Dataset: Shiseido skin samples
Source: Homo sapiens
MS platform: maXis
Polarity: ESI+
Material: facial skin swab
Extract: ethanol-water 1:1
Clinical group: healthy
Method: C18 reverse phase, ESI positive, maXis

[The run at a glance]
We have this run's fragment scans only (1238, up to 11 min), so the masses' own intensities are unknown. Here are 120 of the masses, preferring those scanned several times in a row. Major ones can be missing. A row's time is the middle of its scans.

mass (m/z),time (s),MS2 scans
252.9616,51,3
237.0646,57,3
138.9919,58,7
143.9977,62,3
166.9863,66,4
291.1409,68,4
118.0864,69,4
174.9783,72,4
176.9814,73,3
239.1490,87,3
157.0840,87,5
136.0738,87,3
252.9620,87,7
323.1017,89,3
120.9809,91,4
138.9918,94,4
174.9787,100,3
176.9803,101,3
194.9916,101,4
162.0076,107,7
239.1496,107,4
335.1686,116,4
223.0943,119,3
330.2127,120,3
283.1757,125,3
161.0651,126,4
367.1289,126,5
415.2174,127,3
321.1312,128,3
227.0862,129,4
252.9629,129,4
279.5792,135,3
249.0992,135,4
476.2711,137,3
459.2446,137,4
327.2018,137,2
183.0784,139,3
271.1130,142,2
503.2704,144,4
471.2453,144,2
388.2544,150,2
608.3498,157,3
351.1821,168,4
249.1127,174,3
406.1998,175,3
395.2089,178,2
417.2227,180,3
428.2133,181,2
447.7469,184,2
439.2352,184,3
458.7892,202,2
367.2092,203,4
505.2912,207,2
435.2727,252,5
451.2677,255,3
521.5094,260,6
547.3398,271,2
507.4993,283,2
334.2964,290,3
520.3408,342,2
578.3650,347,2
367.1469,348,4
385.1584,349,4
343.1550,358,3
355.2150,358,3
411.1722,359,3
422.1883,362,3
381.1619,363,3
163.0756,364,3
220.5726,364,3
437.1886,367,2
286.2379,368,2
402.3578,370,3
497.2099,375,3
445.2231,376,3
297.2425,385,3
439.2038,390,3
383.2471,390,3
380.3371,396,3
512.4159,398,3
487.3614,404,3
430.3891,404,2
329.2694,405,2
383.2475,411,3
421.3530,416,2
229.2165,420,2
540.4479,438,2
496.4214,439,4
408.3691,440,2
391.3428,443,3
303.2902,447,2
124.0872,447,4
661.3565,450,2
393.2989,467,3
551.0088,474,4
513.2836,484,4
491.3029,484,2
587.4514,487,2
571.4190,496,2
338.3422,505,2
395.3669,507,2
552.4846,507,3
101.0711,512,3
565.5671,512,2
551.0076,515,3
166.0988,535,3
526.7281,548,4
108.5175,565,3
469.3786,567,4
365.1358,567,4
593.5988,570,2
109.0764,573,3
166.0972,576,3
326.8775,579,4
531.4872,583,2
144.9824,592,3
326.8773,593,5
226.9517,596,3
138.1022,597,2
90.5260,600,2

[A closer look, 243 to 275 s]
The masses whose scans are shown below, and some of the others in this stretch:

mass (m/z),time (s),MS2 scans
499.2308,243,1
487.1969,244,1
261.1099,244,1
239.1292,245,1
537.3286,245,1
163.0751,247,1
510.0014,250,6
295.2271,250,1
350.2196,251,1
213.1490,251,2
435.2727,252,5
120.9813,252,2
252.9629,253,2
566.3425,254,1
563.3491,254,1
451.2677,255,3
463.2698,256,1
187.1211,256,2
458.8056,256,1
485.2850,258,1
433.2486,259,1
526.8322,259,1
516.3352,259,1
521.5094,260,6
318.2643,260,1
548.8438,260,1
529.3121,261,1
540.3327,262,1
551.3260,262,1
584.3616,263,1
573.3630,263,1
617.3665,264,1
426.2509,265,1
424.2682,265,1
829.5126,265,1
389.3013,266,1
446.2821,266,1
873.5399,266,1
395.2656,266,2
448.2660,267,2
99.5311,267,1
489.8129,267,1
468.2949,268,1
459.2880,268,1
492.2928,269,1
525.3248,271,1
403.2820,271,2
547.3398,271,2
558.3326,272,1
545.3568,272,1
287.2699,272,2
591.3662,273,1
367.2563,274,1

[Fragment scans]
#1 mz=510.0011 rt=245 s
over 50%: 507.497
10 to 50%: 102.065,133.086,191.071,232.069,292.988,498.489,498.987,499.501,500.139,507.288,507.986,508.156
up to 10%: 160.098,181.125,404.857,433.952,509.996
Low-mass fragments fit 102.065 C3H8N3O+. Formula: undetermined. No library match.

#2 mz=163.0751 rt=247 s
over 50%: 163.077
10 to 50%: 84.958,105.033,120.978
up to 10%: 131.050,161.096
Likely formula C10H10O2 ([M+H]+, ion C10H11O2+).

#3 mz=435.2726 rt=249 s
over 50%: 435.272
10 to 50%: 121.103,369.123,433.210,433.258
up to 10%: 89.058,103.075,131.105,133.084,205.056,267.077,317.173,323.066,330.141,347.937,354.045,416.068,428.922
Low-mass fragments fit 121.103 C9H13+, 89.058 C4H9O2+. Formula: undetermined. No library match.

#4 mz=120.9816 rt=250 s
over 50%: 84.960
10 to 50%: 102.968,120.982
Likely inorganic or metal-containing ion. A better scan would help confirm this. Estimated probability 0.76.

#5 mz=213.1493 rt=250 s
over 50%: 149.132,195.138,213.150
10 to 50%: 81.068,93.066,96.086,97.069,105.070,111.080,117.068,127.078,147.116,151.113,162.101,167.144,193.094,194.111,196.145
Likely formula C12H20O3 ([M+H]+, ion C12H21O3+). Estimated probability 0.72.
Assigned peaks:
m/z 81.068 C6H9+
m/z 105.070 C8H9+
m/z 111.080 C7H11O+
m/z 147.116 C11H15+
m/z 149.132 C11H17+ (loss of CH2O2 + H2O)
m/z 151.113 C10H15O+ (loss of C2H6O2)
m/z 167.144 C11H19O+ (loss of CH2O2)
m/z 195.138 C12H19O2+ (loss of H2O)
m/z 213.150 C12H21O3+ precursor

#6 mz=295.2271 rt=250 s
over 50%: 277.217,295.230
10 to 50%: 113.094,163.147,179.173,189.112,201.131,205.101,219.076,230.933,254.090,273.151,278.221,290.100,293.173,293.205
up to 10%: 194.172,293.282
Best ion formula, uncertain: C18H31O3+.

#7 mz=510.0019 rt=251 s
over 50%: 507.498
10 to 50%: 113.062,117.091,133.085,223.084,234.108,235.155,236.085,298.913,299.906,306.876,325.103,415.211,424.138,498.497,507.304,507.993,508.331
Formula: undetermined. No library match.

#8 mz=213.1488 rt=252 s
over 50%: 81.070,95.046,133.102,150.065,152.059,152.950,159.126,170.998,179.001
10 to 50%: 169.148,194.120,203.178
Ion formula C12H21O3+; adduct and structure open. A better scan would help confirm this. Much of the strong signal is not assigned to this ion.

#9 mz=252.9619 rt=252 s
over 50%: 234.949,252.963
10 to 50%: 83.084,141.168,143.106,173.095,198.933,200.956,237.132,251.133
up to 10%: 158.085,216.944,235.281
Likely inorganic or metal-containing ion. A better scan would help confirm this. Estimated probability 0.77.

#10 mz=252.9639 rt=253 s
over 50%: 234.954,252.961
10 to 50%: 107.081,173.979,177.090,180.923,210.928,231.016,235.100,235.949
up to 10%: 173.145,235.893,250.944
Likely inorganic or metal-containing ion. A better scan would help confirm this. Estimated probability 0.77.

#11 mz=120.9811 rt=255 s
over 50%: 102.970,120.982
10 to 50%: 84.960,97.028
Probably not a sample metabolite as such: calcium adduct ion, CaCH5O4+. A better scan would help confirm this. Estimated probability 0.81.

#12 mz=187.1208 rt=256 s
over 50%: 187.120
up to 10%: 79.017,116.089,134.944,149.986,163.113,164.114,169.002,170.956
Ion formula C10H16N2Na+; adduct and structure open. Another ion of the same compound would help confirm this.

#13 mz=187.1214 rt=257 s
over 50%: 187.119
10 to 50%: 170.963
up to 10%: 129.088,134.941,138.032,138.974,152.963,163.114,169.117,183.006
Ion formula C10H16N2Na+; adduct and structure open. Another ion of the same compound would help confirm this.

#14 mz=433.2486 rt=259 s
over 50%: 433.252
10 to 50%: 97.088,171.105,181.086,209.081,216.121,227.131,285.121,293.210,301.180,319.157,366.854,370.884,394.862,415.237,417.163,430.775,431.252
Mass differences fit H2O to 415.237. Formula: undetermined. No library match.

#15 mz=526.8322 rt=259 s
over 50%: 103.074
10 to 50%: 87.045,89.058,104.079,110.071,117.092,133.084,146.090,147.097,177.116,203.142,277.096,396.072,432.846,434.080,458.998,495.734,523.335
Low-mass fragments fit 89.058 C4H9O2+, 87.045 C4H7O2+. Formula: undetermined. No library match.

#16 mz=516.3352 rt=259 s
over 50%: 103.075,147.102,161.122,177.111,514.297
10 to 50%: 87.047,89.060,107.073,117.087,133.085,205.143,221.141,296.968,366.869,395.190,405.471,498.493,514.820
Low-mass fragments fit 89.060 C4H9O2+. Tentative formulas, best first: C27H50NO6S+, score 0.16. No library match.

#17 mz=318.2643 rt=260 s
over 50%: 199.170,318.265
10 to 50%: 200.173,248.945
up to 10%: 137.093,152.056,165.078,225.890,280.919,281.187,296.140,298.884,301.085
Tentative formulas, best first: C17H36NO4+, score 0.11. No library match.

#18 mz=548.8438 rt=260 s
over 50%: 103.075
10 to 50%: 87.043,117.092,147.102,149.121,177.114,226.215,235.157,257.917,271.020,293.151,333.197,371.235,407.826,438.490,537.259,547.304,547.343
Mass differences fit C2H8NO4P to 407.826. Low-mass fragments fit 87.043 C4H7O2+. Formula: undetermined. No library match.

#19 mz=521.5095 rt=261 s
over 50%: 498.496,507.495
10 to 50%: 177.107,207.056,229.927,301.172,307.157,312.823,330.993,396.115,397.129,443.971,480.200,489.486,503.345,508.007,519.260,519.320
Mass differences fit CH4O to 489.486. Formula: undetermined. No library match.

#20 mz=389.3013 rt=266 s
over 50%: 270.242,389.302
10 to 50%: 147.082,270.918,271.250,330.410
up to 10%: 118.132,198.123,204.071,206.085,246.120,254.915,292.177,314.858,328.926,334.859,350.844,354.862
Low-mass fragments fit 118.132 C5H16N3+. Tentative formulas, best first: C20H41N2O5+, score 0.10. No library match.

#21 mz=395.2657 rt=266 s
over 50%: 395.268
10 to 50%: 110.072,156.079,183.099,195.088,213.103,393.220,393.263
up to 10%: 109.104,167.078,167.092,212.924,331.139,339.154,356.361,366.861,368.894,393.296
Best ion formula, uncertain: C20H35N4O4+. Estimated probability 0.58.
Assigned peaks:
m/z 110.072 C5H8N3+
m/z 156.079 C11H10N+
m/z 167.092 C7H11N4O+
m/z 195.088 C8H11N4O2+
m/z 213.103 C13H13N2O+
m/z 395.268 C20H35N4O4+ precursor
Structure candidates for C20H34N4O4 [M+H]+, most likely first:
0.37 CCCCCCCCCCCC(=O)NCC(=O)NC(Cc1cnc[nH]1)C(=O)O
0.03 CCCCCCCCCCCC(=O)NC(Cc1cnc[nH]1)C(=O)NCC(=O)O (in silico)
0.60 none of these

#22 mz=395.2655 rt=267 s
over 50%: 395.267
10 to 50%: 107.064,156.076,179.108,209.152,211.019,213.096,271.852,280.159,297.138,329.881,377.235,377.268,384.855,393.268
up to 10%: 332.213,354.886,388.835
Best ion formula, uncertain: C20H35N4O4+. A better scan would help confirm this.

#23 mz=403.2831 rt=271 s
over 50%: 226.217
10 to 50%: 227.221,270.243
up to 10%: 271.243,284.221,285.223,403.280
Best ion formula, uncertain: C20H39N2O6+. Estimated probability 0.67.
Assigned peaks:
m/z 226.217 C14H28NO+
m/z 270.243 C16H32NO2+
m/z 284.221 C16H30NO3+
m/z 403.280 C20H39N2O6+ precursor
Structure candidates for C20H38N2O6 [M+H]+, most likely first:
0.28 CCCCCCCCCCCC(=O)N(CCO)CCN(CC(=O)O)CC(=O)O
0.10 CCCCCCCCCCCC(=O)NCCN(CCOCC(=O)O)CC(=O)O
0.62 none of these

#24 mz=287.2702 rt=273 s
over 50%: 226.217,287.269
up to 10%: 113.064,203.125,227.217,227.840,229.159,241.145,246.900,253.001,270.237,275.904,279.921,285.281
Likely formula C16H34N2O2 ([M+H]+, ion C16H35N2O2+). A better scan would help confirm this. Estimated probability 0.90.
Assigned peaks:
m/z 226.217 C14H28NO+ (loss of C2H7NO)
m/z 287.269 C16H35N2O2+ precursor
Structure candidates for C16H34N2O2 [M+H]+, most likely first:
0.35 N-[2-(2-hydroxyethylamino)ethyl]dodecanamide, CCCCCCCCCCCC(=O)NCCNCCO
0.65 none of these

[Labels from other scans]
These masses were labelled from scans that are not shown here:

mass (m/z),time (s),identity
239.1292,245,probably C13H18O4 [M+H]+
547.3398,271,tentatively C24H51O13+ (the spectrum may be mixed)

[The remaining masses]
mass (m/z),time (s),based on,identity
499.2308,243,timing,probably [2M+Na]+ of the molecule that gives 239.1292 (C13H18O4)
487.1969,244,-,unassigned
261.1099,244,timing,probably [M+Na]+ of the molecule that gives 239.1292 (C13H18O4)
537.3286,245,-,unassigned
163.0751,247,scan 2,probably C10H10O2 [M+H]+
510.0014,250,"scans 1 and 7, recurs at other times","unassigned (perhaps background, or a peak's tail)"
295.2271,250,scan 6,tentatively C18H31O3+
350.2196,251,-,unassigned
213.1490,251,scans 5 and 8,probably C12H20O3 [M+H]+
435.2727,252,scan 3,unassigned
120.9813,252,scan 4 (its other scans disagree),probably an inorganic or metal-containing ion
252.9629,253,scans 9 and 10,probably an inorganic or metal-containing ion
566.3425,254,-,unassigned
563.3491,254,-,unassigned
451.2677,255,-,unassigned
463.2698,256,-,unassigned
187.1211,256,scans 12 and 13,probably C10H16N2Na+
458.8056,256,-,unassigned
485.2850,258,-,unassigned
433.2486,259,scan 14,unassigned
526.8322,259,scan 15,unassigned
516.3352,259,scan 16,unassigned
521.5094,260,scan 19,unassigned
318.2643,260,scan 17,unassigned
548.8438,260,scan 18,unassigned
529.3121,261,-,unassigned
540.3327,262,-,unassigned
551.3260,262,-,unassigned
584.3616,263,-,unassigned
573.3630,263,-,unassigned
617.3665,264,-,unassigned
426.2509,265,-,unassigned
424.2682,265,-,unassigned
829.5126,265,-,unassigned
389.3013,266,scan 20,unassigned
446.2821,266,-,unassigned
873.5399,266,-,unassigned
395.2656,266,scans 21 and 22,tentatively C20H35N4O4+
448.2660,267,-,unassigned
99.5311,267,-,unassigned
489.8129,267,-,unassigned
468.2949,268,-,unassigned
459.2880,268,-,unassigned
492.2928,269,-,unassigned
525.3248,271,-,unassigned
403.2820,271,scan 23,tentatively C20H39N2O6+
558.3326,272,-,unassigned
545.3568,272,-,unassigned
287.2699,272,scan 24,probably C16H34N2O2 [M+H]+
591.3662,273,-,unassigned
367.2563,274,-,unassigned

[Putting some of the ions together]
- At 245 s, 3 masses probably come from one molecule, C13H18O4: 239.1292 [M+H]+, 261.1099 [M+Na]+ and 499.2308 [2M+Na]+.